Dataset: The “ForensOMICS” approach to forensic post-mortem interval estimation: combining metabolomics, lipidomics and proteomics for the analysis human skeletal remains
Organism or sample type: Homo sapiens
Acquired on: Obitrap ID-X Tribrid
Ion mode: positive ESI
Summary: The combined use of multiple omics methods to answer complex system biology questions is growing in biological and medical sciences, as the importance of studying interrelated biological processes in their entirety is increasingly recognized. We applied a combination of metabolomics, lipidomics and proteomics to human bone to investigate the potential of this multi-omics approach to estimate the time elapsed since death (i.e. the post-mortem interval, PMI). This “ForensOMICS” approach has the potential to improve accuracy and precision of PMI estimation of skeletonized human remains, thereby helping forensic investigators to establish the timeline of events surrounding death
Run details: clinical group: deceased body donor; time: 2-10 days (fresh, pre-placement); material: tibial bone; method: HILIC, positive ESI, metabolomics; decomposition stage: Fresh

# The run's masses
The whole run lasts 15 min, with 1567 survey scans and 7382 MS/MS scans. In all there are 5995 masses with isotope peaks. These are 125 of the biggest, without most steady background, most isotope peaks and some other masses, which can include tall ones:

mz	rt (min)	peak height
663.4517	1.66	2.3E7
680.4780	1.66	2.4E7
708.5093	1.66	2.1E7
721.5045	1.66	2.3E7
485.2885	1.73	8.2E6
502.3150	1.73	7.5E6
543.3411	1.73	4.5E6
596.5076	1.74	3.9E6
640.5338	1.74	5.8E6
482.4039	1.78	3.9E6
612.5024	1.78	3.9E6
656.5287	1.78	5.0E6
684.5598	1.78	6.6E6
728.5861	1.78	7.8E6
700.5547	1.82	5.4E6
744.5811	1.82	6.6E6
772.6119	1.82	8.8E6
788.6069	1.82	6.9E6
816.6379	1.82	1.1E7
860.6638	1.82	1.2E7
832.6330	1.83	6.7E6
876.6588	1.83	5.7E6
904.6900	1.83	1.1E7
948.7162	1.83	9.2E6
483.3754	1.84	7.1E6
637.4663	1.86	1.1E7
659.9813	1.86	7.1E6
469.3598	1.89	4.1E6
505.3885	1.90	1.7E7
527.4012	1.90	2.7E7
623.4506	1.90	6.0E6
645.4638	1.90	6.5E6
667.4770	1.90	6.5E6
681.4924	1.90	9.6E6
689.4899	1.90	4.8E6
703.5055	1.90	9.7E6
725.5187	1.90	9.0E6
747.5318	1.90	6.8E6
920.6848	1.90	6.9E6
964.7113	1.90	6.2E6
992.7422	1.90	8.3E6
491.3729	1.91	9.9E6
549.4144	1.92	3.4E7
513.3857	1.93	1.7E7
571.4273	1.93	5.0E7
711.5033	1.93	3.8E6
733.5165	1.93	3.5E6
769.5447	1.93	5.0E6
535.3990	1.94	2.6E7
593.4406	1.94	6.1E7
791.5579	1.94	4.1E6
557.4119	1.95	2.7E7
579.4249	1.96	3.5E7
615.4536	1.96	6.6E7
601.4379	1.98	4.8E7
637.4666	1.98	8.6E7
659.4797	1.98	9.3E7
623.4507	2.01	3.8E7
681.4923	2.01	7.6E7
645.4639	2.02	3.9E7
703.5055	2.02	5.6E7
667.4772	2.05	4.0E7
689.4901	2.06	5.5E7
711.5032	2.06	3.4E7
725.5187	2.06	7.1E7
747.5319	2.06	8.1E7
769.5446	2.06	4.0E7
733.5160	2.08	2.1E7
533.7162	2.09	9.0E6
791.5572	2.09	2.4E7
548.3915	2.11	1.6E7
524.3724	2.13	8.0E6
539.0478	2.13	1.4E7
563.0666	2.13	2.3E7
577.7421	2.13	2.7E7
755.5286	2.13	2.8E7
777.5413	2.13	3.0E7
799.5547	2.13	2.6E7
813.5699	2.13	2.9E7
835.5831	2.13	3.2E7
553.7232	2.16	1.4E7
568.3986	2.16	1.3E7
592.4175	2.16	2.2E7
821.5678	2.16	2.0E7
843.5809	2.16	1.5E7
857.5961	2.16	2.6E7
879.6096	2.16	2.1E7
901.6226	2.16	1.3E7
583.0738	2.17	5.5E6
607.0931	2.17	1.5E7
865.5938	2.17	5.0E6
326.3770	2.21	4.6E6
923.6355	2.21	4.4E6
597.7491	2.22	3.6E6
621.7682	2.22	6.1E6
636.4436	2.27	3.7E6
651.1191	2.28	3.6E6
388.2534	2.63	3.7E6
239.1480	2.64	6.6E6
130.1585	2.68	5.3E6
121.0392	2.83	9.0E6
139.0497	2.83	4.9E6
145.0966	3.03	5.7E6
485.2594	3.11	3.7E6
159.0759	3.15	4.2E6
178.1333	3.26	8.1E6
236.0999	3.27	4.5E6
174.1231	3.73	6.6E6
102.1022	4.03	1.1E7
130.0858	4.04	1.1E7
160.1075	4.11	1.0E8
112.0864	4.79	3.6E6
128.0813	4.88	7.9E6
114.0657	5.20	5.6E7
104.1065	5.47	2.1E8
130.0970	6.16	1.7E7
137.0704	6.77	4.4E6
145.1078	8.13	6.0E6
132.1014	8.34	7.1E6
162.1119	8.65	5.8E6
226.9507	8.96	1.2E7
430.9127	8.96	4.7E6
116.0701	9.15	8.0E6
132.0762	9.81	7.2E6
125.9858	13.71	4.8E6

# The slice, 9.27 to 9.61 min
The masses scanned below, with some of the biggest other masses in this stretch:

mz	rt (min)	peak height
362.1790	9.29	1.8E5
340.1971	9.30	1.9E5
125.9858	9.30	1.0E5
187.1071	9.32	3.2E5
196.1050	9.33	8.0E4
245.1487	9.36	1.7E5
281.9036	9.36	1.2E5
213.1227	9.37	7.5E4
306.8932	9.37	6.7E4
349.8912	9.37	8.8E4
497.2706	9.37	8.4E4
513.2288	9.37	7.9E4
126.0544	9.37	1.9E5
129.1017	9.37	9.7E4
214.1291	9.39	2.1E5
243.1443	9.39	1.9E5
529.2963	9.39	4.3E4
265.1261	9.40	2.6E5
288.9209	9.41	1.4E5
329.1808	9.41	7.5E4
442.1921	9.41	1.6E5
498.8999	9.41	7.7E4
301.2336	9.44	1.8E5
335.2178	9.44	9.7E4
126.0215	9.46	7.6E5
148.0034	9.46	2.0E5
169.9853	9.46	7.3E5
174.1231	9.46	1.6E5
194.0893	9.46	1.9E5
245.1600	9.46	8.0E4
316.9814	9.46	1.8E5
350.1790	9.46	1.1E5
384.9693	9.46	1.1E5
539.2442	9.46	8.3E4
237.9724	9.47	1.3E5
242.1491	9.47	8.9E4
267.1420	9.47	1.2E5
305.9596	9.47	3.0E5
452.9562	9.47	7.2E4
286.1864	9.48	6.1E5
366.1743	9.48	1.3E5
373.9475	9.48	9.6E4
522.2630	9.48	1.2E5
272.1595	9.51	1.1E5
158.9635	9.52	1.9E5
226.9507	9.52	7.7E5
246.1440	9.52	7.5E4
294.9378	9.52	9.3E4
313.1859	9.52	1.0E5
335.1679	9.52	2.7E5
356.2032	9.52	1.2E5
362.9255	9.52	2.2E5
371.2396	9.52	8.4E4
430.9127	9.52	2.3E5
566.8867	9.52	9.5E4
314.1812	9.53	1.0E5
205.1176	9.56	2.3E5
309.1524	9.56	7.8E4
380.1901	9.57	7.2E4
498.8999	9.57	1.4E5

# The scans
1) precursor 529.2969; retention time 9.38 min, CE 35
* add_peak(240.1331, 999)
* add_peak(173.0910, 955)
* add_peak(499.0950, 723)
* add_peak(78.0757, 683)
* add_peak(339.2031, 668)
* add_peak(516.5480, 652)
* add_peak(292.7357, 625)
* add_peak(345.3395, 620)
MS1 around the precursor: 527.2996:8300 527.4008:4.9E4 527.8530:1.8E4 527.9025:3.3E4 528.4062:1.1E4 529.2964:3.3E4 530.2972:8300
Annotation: Ion formula probably C23H41N6O8+. This scan alone may not settle the call. Much of the strong signal is not assigned to this ion.

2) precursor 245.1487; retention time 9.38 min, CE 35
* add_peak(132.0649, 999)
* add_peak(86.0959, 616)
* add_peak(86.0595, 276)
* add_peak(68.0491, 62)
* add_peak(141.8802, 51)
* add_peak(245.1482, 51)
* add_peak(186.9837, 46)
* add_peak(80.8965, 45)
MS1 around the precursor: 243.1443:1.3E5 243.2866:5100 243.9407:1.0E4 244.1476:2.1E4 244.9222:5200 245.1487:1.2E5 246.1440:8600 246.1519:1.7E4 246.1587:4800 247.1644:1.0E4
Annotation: [M+H]+ of C11H20N2O4; probably CC(C)CC(N)C(=O)N1CC(O)CC1C(=O)O or a near isomer.
Peaks: 68.0491 = C4H6N+; 86.0595 = C4H8NO+; 86.0959 = C5H12N+; 132.0649 = C5H10NO3+; 245.1482 = C11H21N2O4+ (precursor)

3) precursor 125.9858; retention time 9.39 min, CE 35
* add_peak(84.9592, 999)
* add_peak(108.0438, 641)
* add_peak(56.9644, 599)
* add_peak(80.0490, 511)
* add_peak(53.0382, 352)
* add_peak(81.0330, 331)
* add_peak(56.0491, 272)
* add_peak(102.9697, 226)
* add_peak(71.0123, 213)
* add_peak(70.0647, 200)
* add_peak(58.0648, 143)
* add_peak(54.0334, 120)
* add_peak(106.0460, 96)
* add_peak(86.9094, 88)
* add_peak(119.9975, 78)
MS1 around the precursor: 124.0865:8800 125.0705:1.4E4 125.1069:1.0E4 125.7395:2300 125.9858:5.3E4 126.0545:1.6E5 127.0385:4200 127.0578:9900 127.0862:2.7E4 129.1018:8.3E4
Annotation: Formula: undetermined. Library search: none. The spectrum may be mixed.

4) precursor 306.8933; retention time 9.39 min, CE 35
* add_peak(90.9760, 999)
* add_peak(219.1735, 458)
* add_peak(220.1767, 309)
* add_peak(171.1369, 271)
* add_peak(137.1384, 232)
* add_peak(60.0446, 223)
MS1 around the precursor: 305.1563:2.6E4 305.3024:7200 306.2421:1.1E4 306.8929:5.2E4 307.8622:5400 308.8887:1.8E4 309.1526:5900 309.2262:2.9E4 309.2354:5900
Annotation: Likely inorganic or metal-containing ion. This scan alone may not settle the call.

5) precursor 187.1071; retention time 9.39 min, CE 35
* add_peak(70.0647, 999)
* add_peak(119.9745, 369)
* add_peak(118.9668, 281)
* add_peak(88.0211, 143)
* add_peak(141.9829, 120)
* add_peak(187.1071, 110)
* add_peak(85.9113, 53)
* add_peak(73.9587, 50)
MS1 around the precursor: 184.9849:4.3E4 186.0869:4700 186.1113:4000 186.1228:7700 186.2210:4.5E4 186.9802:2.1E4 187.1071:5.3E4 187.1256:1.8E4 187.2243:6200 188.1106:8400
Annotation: Likely formula C8H14N2O3 ([M+H]+, ion C8H15N2O3+). This scan alone may not settle the call.
Peaks: 70.0647 = C4H8N+; 187.1071 = C8H15N2O3+ (precursor)
Ranked candidates for C8H14N2O3 [M+H]+: Alanyl-proline, CC(N)C(=O)N1CCCC1C(=O)O (20%); H-pro-ala-oh, CC(NC(=O)C1CCCN1)C(=O)O (6%); not listed (74%)

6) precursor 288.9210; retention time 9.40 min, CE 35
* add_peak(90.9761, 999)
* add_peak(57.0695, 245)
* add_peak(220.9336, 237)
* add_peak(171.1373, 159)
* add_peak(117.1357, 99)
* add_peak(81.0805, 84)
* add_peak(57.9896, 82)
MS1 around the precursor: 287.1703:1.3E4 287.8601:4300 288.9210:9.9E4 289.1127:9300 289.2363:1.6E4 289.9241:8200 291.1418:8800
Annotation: Formula: undetermined. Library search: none.

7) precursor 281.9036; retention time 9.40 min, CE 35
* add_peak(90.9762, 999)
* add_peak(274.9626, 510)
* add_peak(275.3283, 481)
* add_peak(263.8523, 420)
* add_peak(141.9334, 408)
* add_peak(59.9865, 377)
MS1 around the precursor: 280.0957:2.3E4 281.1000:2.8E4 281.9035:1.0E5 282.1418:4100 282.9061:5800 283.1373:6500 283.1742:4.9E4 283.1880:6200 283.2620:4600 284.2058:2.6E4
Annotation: Likely inorganic or metal-containing ion.

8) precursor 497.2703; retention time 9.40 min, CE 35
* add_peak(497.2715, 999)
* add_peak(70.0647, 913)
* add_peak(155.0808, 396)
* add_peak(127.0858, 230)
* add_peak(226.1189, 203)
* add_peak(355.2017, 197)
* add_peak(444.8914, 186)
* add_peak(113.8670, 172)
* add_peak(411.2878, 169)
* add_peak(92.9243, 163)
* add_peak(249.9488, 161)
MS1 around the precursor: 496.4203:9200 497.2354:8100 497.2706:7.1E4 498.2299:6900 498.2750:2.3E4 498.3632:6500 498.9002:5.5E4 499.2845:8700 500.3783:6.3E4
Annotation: Likely formula C22H36N6O7 ([M+H]+, ion C22H37N6O7+). This scan alone may not settle the call.
Peaks: 70.0647 = C4H8N+; 127.0858 = C6H11N2O+; 155.0808 = C7H11N2O2+; 226.1189 = C12H18O4+•; 497.2715 = C22H37N6O7+ (precursor)

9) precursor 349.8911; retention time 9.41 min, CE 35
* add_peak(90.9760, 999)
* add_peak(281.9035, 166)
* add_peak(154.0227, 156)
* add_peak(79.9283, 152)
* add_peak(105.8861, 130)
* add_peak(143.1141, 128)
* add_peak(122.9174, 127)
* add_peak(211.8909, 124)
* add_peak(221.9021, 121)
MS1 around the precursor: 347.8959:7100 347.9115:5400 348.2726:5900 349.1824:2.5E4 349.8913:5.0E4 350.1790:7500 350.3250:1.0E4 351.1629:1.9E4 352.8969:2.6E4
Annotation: Likely inorganic or metal-containing ion.

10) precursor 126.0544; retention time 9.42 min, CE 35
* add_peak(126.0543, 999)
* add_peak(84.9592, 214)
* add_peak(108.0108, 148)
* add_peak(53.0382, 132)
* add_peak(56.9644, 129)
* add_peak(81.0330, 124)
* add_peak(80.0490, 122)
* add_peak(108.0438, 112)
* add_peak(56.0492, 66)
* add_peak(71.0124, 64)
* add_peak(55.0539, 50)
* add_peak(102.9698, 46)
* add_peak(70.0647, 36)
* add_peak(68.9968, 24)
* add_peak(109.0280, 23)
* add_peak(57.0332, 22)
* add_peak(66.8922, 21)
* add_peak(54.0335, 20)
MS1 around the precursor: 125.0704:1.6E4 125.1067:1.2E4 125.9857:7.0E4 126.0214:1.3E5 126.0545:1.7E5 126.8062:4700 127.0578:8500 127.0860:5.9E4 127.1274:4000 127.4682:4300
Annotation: Likely formula C6H7NO2 ([M+H]+, ion C6H8NO2+). The spectrum may be mixed.
Peaks: 53.0382 = C4H5+; 54.0335 = C3H4N+; 55.0539 = C4H7+; 56.0492 = C3H6N+; 57.0332 = C3H5O+; 68.9968 = C3HO2+; 70.0647 = C4H8N+; 71.0124 = C3H3O2+; 80.0490 = C5H6N+; 81.0330 = C5H5O+; 108.0438 = C6H6NO+; 109.0280 = C6H5O2+; 126.0543 = C6H8NO2+ (precursor)
Ranked candidates for C6H7NO2 [M+H]+: 2-methyl-4H-1,4-oxazepin-5-one, CC1=CNC(=O)C=CO1 (5%); 5-hydroxy-2-methyl-3H-pyridin-4-one, CC1=NC=C(O)C(=O)C1 (4%); 4-hydroxy-2-methyl-3H-pyridin-6-one, CC1=NC(=O)C=C(O)C1 (3%); not listed (88%)

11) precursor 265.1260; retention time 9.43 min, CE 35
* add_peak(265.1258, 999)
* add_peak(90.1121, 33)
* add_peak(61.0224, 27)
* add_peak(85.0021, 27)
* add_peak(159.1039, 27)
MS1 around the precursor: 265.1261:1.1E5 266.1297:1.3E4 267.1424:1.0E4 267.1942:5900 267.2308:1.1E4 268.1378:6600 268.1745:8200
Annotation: The ion is C10H18N4NaO3+. Another ion of the same compound would help confirm this.

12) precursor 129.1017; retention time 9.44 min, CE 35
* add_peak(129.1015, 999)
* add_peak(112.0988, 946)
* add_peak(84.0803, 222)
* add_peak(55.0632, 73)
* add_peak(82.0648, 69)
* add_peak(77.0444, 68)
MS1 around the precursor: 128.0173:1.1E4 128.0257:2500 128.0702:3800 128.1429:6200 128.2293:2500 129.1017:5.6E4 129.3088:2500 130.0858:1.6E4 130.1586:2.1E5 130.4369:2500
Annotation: Likely formula C6H12N2O ([M+H]+, ion C6H13N2O+).
Peaks: 82.0648 = C5H8N+; 84.0803 = C5H10N+; 129.1015 = C6H13N2O+ (precursor)
Ranked candidates for C6H12N2O [M+H]+: 2-hydroxy-1,3,5,6,7,7a-hexahydropyrrolo[1,2-c]imidazole, ON1CC2CCCN2C1 (17%); 4-hydroxy-1,5-dimethyl-2,3-dihydropyrazine, CC1=CN(C)CCN1O (13%); not listed (70%)

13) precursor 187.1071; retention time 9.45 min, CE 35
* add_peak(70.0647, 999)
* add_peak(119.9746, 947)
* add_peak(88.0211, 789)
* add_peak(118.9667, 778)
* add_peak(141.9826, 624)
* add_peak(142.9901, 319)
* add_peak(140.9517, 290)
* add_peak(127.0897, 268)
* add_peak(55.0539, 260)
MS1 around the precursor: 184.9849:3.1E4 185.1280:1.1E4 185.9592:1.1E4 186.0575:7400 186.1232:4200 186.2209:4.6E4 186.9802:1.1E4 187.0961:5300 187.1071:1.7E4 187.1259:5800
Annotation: Likely formula C8H14N2O3 ([M+H]+, ion C8H15N2O3+). Much of the strong signal is not assigned to this ion. The spectrum may be mixed.

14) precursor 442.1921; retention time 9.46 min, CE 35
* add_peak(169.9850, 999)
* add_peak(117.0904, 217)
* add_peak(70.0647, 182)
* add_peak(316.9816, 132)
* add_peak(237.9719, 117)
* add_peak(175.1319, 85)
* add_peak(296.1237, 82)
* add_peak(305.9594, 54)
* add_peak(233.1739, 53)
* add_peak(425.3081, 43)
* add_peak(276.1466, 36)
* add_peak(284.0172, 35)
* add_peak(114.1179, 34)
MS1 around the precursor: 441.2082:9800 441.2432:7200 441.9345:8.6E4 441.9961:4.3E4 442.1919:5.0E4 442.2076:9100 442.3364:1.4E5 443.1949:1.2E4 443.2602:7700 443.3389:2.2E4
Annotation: Ion formula probably C18H28N5O8+. This scan alone may not settle the call. The spectrum may be mixed.

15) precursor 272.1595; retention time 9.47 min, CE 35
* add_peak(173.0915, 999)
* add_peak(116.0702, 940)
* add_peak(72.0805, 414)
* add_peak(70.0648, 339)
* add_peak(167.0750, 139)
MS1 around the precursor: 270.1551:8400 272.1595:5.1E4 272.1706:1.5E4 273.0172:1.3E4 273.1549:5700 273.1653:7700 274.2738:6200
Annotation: Tentatively Val-Gly-Pro, CC(C)C(N)C(=O)NCC(=O)N1CCCC1C(=O)O or a related isomer (C12H21N3O4, [M+H]+). Likely class: Polypeptides.
Peaks: 70.0648 = C4H8N+; 72.0805 = C4H10N+; 116.0702 = C5H10NO2+; 173.0915 = C7H13N2O3+

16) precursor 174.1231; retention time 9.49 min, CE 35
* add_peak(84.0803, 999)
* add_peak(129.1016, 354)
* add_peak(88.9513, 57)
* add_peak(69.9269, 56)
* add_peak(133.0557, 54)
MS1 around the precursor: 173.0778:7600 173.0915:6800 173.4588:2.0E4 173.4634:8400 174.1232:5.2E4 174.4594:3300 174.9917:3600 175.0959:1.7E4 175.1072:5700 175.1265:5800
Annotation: Likely formula C7H15N3O2 ([M+H]+, ion C7H16N3O2+).
Peaks: 84.0803 = C5H10N+; 129.1016 = C6H13N2O+

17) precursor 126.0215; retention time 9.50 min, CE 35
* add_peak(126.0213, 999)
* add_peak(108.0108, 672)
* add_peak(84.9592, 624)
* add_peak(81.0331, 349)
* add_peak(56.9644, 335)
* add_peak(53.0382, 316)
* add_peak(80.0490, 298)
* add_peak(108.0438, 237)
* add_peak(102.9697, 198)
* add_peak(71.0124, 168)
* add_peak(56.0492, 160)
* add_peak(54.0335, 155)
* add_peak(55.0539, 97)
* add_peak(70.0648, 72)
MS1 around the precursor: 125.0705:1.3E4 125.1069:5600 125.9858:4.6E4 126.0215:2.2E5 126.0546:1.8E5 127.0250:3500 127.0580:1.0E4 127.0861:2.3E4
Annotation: Likely Taurine, NCCS(=O)(=O)O (C2H7NO3S, [M+H]+). The spectrum may be mixed.

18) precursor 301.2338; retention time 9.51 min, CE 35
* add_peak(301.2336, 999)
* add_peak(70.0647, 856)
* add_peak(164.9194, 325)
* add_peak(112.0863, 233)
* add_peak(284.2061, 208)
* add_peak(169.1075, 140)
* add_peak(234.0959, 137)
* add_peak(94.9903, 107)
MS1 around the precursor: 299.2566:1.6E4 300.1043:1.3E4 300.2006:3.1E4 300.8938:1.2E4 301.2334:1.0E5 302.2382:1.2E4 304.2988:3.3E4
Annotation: Likely formula C13H28N6O2 ([M+H]+, ion C13H29N6O2+). Likely class: Carboxylic acids and derivatives. This scan alone may not settle the call.
Peaks: 70.0647 = C4H8N+; 112.0863 = C5H10N3+; 169.1075 = C7H13N4O+; 284.2061 = C13H26N5O2+; 301.2336 = C13H29N6O2+ (precursor)
Ranked candidates for C13H28N6O2 [M+H]+: CC(C)CCNC(=O)CNC(=O)C(N)CCCN=C(N)N (in silico) (8%); CCC(C)CNC(=O)CNC(=O)C(N)CCCN=C(N)N (in silico) (7%); not listed (85%)

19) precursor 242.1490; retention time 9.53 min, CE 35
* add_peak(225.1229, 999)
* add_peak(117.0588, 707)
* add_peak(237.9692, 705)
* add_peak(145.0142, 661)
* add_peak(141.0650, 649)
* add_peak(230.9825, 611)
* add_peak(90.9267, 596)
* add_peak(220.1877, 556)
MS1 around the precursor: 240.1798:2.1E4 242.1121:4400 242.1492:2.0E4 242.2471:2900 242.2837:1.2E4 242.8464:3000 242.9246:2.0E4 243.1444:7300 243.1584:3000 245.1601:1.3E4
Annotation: Likely formula C11H19N3O3 ([M+H]+, ion C11H20N3O3+).

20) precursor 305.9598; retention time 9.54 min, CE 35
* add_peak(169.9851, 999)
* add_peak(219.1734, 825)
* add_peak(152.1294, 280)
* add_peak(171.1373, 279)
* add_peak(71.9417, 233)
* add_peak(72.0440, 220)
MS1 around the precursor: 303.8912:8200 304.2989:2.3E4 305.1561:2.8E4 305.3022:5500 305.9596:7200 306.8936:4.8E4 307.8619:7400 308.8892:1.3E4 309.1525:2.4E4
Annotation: Formula: undetermined. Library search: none.

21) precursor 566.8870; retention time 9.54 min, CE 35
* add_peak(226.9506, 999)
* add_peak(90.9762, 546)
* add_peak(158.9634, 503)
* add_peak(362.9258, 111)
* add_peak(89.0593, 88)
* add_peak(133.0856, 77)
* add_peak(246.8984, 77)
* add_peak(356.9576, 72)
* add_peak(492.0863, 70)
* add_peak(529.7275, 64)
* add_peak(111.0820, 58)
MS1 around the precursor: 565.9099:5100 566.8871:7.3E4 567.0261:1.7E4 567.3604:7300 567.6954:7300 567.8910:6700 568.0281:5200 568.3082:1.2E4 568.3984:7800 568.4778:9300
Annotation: Likely salt cluster ion.

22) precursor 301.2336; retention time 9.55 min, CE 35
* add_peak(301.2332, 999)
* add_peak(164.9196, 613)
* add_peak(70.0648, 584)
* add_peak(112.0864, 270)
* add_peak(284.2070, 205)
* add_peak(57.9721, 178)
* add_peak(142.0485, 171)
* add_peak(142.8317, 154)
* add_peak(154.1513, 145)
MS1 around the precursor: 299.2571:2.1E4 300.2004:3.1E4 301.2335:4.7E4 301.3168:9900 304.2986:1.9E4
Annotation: Likely formula C13H28N6O2 ([M+H]+, ion C13H29N6O2+). This scan alone may not settle the call.
Peaks: 70.0648 = C4H8N+; 112.0864 = C5H10N3+; 142.0485 = C4H6N4O2+•; 284.2070 = C13H26N5O2+; 301.2332 = C13H29N6O2+ (precursor)
Ranked candidates for C13H28N6O2 [M+H]+: CC(C)CCNC(=O)CNC(=O)C(N)CCCN=C(N)N (in silico) (8%); CCC(C)CNC(=O)CNC(=O)C(N)CCCN=C(N)N (in silico) (7%); not listed (85%)

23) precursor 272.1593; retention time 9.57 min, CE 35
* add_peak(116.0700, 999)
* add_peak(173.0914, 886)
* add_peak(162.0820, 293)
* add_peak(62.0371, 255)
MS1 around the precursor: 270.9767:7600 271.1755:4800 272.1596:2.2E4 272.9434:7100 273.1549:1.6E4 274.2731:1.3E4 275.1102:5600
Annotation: Ion formula probably C12H22N3O4+.
Peaks: 116.0700 = C5H10NO2+; 173.0914 = C7H13N2O3+
Ranked candidates for C12H21N3O4 [M+H]+: Val-Gly-Pro, CC(C)C(N)C(=O)NCC(=O)N1CCCC1C(=O)O (48%); not listed (52%)

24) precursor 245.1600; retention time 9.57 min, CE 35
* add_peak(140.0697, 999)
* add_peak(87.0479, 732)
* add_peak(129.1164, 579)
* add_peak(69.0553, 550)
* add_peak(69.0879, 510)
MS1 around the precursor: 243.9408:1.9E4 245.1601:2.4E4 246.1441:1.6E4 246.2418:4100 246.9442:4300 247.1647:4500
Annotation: Ion formula probably C10H21N4O3+. This scan alone may not settle the call. Much of the strong signal is not assigned to this ion.

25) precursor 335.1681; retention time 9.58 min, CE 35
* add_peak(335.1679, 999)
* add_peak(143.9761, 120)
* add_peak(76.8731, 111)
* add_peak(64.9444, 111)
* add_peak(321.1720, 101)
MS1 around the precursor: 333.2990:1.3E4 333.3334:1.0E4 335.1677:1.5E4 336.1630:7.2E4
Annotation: Ion formula probably C14H24N4NaO4+. This scan alone may not settle the call.

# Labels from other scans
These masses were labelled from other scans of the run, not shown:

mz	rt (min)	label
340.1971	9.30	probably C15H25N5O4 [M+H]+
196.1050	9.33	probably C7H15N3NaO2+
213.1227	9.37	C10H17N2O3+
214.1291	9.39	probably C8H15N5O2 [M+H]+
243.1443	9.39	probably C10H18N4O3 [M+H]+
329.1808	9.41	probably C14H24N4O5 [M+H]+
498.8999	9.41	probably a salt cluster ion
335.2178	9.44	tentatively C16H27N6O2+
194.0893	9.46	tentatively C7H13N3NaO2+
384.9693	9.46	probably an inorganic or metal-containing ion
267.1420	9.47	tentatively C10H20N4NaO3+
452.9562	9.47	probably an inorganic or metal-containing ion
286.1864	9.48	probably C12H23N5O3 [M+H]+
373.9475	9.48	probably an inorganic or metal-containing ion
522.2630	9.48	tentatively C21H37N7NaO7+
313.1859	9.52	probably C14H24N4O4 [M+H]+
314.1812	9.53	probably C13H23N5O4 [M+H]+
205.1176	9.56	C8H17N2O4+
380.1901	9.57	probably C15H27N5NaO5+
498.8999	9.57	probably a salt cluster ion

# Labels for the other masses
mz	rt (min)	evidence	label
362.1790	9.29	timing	probably [M+Na]+ of the molecule that gives 340.1971 (C15H25N5O4)
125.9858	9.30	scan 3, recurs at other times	unknown (perhaps background, or a peak's tail)
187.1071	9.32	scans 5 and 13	probably C8H14N2O3 [M+H]+
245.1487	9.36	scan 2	likely CC(C)CC(N)C(=O)N1CC(O)CC1C(=O)O or an isomer, C11H20N2O4 [M+H]+
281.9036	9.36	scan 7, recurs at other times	probably an inorganic or metal-containing ion (perhaps background, or a peak's tail)
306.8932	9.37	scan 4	probably an inorganic or metal-containing ion
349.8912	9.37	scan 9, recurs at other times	probably an inorganic or metal-containing ion (perhaps background, or a peak's tail)
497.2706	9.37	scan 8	probably C22H36N6O7 [M+H]+
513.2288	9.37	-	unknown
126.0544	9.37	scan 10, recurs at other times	probably C6H7NO2 [M+H]+ (the spectrum may be mixed) (perhaps background, or a peak's tail)
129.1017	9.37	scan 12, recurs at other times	probably C6H12N2O [M+H]+ (perhaps background, or a peak's tail)
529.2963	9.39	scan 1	tentatively C23H41N6O8+ (the spectrum may be mixed)
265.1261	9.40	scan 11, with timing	probably [M+Na]+ of the molecule that gives 243.1443 (C10H18N4O3)
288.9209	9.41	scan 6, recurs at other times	unknown (perhaps background, or a peak's tail)
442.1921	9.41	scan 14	tentatively C18H28N5O8+ (the spectrum may be mixed)
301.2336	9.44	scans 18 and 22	probably C13H28N6O2 [M+H]+
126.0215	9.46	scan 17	likely Taurine, C2H7NO3S [M+H]+ (the spectrum may be mixed)
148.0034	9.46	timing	probably [M+Na]+ of the molecule that gives 126.0215 (likely Taurine)
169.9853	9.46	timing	probably [M+2Na-H]+ of the molecule that gives 126.0215 (likely Taurine)
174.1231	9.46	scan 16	probably C7H15N3O2 [M+H]+
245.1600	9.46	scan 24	tentatively C10H21N4O3+ (the spectrum may be mixed)
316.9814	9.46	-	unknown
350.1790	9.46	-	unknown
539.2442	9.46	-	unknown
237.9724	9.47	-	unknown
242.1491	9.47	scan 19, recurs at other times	probably C11H19N3O3 [M+H]+ (perhaps background, or a peak's tail)
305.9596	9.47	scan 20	unknown
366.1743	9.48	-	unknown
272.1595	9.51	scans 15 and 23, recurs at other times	tentatively Val-Gly-Pro or an isomer, C12H21N3O4 [M+H]+ (perhaps background, or a peak's tail)
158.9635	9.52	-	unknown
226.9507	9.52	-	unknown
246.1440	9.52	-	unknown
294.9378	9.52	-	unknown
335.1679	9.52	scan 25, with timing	probably [M+Na]+ of the molecule that gives 313.1859 (C14H24N4O4)
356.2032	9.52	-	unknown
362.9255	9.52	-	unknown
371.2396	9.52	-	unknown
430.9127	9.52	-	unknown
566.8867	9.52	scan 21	probably a salt cluster ion
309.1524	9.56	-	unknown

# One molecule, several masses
- At 9.30 min, 2 masses probably come from one molecule, C15H25N5O4: 340.1971 [M+H]+ and 362.1790 [M+Na]+.
- At 9.39 min, 2 masses probably come from one molecule, C10H18N4O3: 243.1443 [M+H]+ and 265.1261 [M+Na]+.
- At 9.46 min, 3 masses probably come from one molecule, likely Taurine (C2H7NO3S): 126.0215 [M+H]+, 148.0034 [M+Na]+ and 169.9853 [M+2Na-H]+.
- At 9.52 min, 2 masses probably come from one molecule, C14H24N4O4: 313.1859 [M+H]+ and 335.1679 [M+Na]+.